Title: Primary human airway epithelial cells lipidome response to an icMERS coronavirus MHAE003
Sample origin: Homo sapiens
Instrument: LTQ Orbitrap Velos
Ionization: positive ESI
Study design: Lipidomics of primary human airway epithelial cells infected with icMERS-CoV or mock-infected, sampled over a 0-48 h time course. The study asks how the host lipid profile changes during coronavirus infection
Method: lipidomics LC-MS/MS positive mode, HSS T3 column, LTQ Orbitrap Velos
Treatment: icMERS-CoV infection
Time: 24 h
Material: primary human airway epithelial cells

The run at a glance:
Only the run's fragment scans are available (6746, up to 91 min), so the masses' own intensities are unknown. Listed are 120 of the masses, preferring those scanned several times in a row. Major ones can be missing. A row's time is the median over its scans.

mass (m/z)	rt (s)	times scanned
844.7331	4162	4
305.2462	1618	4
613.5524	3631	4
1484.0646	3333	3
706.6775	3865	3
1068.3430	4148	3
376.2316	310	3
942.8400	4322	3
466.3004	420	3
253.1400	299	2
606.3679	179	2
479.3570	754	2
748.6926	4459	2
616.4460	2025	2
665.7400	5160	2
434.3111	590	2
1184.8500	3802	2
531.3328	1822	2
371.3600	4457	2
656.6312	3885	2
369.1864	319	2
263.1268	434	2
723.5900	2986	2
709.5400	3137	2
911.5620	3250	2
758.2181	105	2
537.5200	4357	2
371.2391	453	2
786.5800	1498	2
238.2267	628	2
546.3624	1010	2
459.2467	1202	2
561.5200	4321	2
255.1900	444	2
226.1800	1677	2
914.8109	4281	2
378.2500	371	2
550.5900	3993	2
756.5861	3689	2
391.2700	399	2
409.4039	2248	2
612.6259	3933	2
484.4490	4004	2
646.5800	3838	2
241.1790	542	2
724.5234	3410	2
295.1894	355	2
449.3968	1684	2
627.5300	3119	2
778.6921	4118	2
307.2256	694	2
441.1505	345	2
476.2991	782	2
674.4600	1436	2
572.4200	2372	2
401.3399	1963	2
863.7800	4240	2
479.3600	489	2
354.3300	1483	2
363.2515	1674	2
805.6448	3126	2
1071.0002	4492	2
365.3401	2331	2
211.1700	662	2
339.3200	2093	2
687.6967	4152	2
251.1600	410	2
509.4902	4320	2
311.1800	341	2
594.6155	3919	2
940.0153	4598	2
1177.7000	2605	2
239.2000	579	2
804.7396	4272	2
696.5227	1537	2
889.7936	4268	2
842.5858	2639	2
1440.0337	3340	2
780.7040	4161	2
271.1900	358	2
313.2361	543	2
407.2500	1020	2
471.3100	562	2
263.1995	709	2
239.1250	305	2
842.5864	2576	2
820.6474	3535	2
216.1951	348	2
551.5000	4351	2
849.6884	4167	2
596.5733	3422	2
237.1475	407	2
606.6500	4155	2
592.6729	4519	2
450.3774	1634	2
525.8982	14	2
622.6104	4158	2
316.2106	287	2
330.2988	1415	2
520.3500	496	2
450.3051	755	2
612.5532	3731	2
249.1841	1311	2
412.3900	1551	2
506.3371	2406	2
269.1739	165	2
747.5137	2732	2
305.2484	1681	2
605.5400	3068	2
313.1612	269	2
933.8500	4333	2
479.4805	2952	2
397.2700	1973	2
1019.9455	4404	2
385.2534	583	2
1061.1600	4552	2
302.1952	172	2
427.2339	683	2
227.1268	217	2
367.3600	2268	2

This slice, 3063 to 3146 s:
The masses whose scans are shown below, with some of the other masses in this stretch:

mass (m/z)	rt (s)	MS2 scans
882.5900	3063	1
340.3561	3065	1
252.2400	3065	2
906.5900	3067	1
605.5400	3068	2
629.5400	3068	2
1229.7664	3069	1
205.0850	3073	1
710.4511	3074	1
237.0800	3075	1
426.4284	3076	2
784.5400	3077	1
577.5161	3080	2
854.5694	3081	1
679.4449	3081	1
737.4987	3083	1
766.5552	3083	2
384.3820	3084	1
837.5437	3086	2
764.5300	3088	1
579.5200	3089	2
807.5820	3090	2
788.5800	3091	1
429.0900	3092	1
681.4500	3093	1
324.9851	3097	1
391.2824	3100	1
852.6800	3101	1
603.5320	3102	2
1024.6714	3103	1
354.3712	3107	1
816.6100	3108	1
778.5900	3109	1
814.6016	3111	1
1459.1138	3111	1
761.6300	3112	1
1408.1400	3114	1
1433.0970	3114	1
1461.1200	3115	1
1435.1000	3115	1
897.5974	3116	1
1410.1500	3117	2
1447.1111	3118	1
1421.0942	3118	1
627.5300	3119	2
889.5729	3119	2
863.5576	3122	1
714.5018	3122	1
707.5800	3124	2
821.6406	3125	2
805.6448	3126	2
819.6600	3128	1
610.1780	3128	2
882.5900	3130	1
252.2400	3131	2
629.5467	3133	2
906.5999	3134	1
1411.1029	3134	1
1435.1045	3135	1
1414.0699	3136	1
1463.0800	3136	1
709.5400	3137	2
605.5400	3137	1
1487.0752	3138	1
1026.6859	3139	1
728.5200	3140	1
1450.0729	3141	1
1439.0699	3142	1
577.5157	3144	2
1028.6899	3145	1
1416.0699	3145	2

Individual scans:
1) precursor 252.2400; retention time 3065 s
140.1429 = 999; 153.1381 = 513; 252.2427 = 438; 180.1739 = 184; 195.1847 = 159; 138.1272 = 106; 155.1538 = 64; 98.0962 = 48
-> Ion C15H30N3+, likely [M+H]+ of C15H29N3; structure open.
Fragment ions:
98.0962: C6H12N+ loss of C9H18N2
138.1272: C9H16N+ loss of C6H14N2
140.1429: C9H18N+ loss of C6H12N2
153.1381: C9H17N2+ loss of C6H13N
155.1538: C9H19N2+ loss of C6H11N
180.1739: C12H22N+ loss of C3H8N2
195.1847: C12H23N2+ loss of C3H7N
252.2427: C15H30N3+ (precursor)

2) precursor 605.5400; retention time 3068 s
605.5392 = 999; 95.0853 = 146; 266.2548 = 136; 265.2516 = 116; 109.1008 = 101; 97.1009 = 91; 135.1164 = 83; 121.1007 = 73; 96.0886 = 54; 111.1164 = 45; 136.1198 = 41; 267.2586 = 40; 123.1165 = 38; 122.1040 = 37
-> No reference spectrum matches. Formula: undetermined. Small ions: 135.1164 C10H15+, 123.1165 C9H15+, 121.1007 C9H13+, 111.1164 C8H15+, 109.1008 C8H13+, 97.1009 C7H13+, 95.0853 C7H11+.

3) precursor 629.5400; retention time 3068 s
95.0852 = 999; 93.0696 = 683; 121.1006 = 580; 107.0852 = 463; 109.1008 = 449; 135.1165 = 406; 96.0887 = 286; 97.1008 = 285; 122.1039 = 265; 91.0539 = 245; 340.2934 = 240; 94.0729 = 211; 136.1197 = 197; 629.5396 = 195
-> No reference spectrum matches. Formula: undetermined. Small ions: 135.1165 C10H15+, 121.1006 C9H13+, 109.1008 C8H13+, 107.0852 C8H11+, 97.1008 C7H13+, 95.0852 C7H11+, 93.0696 C7H9+, 91.0539 C7H7+. Commonly read as 91.0539 (benzyl or tropylium), though other structures fit.

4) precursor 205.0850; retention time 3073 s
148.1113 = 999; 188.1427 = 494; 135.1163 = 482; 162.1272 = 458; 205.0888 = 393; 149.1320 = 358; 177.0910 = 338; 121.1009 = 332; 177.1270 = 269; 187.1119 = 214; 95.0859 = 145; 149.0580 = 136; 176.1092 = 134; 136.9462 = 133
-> Best ion formula, uncertain: C12H13O3+. This spectrum alone may not be enough to confirm it.

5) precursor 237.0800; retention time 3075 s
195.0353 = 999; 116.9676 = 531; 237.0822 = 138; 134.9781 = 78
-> Likely inorganic or metal-containing ion.

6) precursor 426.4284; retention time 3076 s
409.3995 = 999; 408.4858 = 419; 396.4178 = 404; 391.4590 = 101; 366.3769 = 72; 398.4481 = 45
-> Ion formula C27H56NO2+; adduct and structure open. A better scan would help confirm this.

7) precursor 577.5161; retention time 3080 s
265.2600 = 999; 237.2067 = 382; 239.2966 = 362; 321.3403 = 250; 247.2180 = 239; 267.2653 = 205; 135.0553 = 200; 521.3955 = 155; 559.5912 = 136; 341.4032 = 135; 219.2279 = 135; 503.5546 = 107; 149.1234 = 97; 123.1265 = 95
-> Ion formula C37H69O4+; adduct and structure open. A better scan would help confirm this. Much of the strong signal is not assigned to this ion.

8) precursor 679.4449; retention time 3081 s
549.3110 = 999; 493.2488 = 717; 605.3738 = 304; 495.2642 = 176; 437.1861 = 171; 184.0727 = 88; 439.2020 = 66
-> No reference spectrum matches. Formula candidates: C42H64O5P+, score 0.37.

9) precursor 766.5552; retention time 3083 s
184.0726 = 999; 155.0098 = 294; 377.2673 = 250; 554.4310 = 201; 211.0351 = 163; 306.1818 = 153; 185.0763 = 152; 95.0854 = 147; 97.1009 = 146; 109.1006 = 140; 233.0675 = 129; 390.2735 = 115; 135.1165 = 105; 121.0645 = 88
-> Best ion formula, uncertain: C40H81NO10P+. A better scan would help confirm this.
Fragment ions:
95.0854: C7H11+
97.1009: C7H13+
109.1006: C8H13+
121.0645: C8H9O+
135.1165: C10H15+
155.0098: C3H8O5P+
184.0726: C5H15NO4P+
211.0351: C6H12O6P+
233.0675: C12H11NO4+•
306.1818: C14H29NO4P+
377.2673: C23H37O4+
390.2735: C20H41NO4P+

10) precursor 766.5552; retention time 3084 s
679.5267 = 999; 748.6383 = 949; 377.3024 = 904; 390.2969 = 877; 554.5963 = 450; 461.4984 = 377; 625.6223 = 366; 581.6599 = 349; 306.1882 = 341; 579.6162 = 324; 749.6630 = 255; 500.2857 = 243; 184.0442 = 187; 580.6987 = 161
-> Best ion formula, uncertain: C40H81NO10P+. A better scan would help confirm this.

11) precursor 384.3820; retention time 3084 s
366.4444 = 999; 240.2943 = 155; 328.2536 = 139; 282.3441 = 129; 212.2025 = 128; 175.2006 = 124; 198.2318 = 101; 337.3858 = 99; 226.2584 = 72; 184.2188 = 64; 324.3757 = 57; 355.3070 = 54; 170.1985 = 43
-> Ion formula C24H50NO2+; adduct and structure open.

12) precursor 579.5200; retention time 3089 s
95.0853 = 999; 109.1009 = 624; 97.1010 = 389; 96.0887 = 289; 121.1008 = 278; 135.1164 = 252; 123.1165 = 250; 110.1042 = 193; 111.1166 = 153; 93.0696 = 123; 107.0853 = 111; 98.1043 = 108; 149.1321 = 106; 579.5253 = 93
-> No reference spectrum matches. Formula: undetermined. Small ions: 149.1321 C11H17+, 135.1164 C10H15+, 123.1165 C9H15+, 121.1008 C9H13+, 111.1166 C8H15+, 109.1009 C8H13+, 107.0853 C8H11+, 97.1010 C7H13+, 95.0853 C7H11+, 93.0696 C7H9+.

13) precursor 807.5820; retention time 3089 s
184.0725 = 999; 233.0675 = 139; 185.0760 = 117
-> Probably PC 34:2;O2, C42H80NO10P, as [M+NH4]+.
Fragment ions:
184.0725: C5H15NO4P+
233.0675: C8H14N2O4P+

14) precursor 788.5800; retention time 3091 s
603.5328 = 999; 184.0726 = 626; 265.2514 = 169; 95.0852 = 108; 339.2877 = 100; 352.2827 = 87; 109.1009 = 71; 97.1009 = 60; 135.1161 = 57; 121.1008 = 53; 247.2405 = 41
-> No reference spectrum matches. Formula: undetermined. Small ions: 135.1161 C10H15+, 121.1008 C9H13+, 109.1009 C8H13+, 97.1009 C7H13+, 95.0852 C7H11+.

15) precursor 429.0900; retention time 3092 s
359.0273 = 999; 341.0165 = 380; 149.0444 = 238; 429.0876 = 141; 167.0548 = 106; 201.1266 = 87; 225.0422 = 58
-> Likely siloxane background ion.

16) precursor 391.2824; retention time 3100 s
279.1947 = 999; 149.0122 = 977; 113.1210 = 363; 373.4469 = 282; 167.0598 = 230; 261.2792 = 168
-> Best ion formula, uncertain: C24H39O4+. Much of the strong signal is not assigned to this ion.

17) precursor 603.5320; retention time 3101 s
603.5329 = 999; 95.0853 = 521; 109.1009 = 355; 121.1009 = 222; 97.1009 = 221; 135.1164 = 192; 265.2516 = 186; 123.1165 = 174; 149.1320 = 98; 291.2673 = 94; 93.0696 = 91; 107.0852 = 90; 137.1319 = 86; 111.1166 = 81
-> Ion C39H71O4+, likely [M+H-H2O]+ of C39H72O5; structure open. Class: Glycerolipids.
Fragment ions:
93.0696: C7H9+
95.0853: C7H11+
97.1009: C7H13+
107.0852: C8H11+
109.1009: C8H13+
111.1166: C8H15+
121.1009: C9H13+
123.1165: C9H15+
135.1164: C10H15+
137.1319: C10H17+
149.1320: C11H17+
265.2516: C18H33O+
291.2673: C20H35O+
603.5329: C39H71O4+ (precursor)

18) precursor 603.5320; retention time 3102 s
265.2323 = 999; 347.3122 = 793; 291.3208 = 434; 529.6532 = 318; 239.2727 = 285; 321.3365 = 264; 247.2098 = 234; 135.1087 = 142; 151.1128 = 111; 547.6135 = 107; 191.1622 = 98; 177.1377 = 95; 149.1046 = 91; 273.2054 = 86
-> Ion formula C39H71O4+; adduct and structure open. A better scan would help confirm this.

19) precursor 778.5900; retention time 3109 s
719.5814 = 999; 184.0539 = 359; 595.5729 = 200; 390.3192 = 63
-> Tentatively the lipid PS O-36:0 (C42H84NO9P, [M+H]+). A better scan would help confirm this.
Fragment ions:
390.3192: C21H44NO5+

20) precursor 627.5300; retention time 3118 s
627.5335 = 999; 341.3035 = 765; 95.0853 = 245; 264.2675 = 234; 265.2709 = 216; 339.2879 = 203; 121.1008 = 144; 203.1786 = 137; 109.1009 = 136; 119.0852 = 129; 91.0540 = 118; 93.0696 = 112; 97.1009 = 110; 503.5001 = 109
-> Best ion formula, uncertain: C41H71O4+. A better scan would help confirm this.
Fragment ions:
91.0540: C7H7+
93.0696: C7H9+
95.0853: C7H11+
97.1009: C7H13+
109.1009: C8H13+
119.0852: C9H11+
121.1008: C9H13+
203.1786: C15H23+
339.2879: C21H39O3+
341.3035: C21H41O3+
627.5335: C41H71O4+ (precursor)

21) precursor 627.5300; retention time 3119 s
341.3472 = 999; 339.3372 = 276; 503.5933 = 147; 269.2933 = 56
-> Ion formula C41H71O4+; adduct and structure open. A better scan would help confirm this. Much of the strong signal is not assigned to this ion.

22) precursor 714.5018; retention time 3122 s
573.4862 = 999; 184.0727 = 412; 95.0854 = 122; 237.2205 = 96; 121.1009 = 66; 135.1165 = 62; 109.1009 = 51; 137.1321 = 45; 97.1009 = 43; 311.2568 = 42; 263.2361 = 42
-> Ion formula C39H73NO8P+; adduct and structure open. Class: Glycerophospholipids.
Fragment ions:
95.0854: C7H11+
97.1009: C7H13+
109.1009: C8H13+
121.1009: C9H13+
135.1165: C10H15+
137.1321: C10H17+
184.0727: C5H15NO4P+
237.2205: C16H29O+
263.2361: C18H31O+
311.2568: C19H35O3+
573.4862: C37H65O4+ loss of C2H8NO4P

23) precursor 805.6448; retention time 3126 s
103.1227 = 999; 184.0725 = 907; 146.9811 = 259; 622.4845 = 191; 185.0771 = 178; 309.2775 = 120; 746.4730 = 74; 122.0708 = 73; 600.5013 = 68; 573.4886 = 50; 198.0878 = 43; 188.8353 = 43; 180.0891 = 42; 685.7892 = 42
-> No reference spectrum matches. Formula: undetermined. Small ions: 122.0708 C6H8N3+, 103.1227 C5H15N2+.

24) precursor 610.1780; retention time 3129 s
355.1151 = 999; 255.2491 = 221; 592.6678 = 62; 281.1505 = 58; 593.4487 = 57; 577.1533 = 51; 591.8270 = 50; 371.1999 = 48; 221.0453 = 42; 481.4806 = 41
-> Likely siloxane background ion. A better scan would help confirm this.

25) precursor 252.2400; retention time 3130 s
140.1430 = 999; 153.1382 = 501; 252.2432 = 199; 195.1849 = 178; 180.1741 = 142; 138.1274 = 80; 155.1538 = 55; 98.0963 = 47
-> Ion C15H30N3+, likely [M+H]+ of C15H29N3; structure open.
Fragment ions:
98.0963: C6H12N+ loss of C9H18N2
138.1274: C9H16N+ loss of C6H14N2
140.1430: C9H18N+ loss of C6H12N2
153.1382: C9H17N2+ loss of C6H13N
155.1538: C9H19N2+ loss of C6H11N
180.1741: C12H22N+ loss of C3H8N2
195.1849: C12H23N2+ loss of C3H7N
252.2432: C15H30N3+ (precursor)

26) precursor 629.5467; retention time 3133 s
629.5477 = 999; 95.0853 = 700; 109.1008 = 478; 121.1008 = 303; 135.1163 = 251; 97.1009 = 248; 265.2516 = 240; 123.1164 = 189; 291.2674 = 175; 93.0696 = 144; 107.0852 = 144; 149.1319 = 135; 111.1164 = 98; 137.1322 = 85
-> Best ion formula, uncertain: C41H73O4+.
Fragment ions:
93.0696: C7H9+
95.0853: C7H11+
97.1009: C7H13+
107.0852: C8H11+
109.1008: C8H13+
111.1164: C8H15+
121.1008: C9H13+
123.1164: C9H15+
135.1163: C10H15+
137.1322: C10H17+
149.1319: C11H17+
265.2516: C18H33O+
291.2674: C20H35O+
629.5477: C41H73O4+ (precursor)

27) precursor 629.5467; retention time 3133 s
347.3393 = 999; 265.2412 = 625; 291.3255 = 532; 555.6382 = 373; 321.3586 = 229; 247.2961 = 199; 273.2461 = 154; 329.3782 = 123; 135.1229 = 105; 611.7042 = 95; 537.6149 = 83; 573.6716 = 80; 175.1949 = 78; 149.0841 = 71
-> Ion formula C41H73O4+; adduct and structure open. A better scan would help confirm this. Much of the strong signal is not assigned to this ion.

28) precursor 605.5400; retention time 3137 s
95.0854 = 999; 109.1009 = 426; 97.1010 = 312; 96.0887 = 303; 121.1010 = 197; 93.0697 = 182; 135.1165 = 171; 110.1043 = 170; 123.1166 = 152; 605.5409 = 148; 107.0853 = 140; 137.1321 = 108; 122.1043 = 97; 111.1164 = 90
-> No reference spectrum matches. Formula: undetermined. Small ions: 137.1321 C10H17+, 135.1165 C10H15+, 123.1166 C9H15+, 121.1010 C9H13+, 111.1164 C8H15+, 109.1009 C8H13+, 107.0853 C8H11+, 97.1010 C7H13+, 95.0854 C7H11+, 93.0697 C7H9+.

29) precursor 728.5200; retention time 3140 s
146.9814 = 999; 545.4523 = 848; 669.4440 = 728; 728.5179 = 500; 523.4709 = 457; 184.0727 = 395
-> Ion C38H76NNaO8P+, likely [M+Na]+ of C38H76NO8P; structure open.
Fragment ions:
146.9814: C2H5NaO4P+
669.4440: C35H67NaO8P+ loss of C3H9N
728.5179: C38H76NNaO8P+ (precursor)

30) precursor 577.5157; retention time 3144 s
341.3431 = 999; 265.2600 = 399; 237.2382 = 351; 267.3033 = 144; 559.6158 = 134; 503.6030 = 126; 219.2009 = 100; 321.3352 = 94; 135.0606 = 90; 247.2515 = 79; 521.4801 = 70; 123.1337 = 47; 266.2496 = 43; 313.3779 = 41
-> Ion formula C37H69O4+; adduct and structure open. A better scan would help confirm this.

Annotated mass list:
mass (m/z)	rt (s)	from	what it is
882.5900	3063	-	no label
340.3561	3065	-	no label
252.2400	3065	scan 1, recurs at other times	probably C15H29N3 [M+H]+ (perhaps background, or a peak's tail)
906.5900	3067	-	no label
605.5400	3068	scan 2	no label
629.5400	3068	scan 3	no label
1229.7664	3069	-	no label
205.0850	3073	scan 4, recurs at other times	tentatively C12H13O3+ (perhaps background, or a peak's tail)
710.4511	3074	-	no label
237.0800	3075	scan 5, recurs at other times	probably an inorganic or metal-containing ion (perhaps background, or a peak's tail)
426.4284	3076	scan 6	probably C27H56NO2+
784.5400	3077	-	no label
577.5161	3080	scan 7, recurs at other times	probably C37H69O4+ (the spectrum may be mixed) (perhaps background, or a peak's tail)
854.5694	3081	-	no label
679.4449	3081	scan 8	no label
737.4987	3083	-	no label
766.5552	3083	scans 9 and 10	tentatively C40H81NO10P+
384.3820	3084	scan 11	probably C24H50NO2+
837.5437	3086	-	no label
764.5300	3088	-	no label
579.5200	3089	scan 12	no label
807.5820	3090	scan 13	likely PC 34:2;O2, C42H80NO10P [M+NH4]+
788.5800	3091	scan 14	no label
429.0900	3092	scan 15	probably a siloxane background ion
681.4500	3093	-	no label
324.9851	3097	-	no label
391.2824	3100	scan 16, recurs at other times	tentatively C24H39O4+ (the spectrum may be mixed) (perhaps background, or a peak's tail)
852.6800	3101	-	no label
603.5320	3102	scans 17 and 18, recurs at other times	probably C39H72O5 [M+H-H2O]+ (perhaps background, or a peak's tail)
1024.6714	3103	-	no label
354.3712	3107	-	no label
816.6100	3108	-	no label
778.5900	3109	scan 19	tentatively PS O-36:0, C42H84NO9P [M+H]+
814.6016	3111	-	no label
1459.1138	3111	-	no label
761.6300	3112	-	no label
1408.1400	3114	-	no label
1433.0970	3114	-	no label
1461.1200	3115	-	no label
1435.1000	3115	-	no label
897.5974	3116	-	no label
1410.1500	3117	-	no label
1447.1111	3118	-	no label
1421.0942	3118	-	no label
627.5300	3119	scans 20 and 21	tentatively C41H71O4+
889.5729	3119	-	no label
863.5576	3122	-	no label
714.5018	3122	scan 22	C39H73NO8P+
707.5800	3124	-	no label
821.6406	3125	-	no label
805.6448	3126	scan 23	no label
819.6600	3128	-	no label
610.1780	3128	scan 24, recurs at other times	probably a siloxane background ion (perhaps background, or a peak's tail)
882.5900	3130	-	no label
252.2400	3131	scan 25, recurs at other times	probably C15H29N3 [M+H]+ (perhaps background, or a peak's tail)
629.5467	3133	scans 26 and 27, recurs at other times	tentatively C41H73O4+ (perhaps background, or a peak's tail)
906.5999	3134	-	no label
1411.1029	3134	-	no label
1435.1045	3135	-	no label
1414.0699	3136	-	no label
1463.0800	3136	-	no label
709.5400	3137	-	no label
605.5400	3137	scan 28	no label
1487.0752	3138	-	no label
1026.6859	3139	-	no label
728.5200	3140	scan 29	probably C38H76NO8P [M+Na]+
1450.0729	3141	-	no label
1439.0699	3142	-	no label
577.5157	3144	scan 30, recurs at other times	probably C37H69O4+ (perhaps background, or a peak's tail)
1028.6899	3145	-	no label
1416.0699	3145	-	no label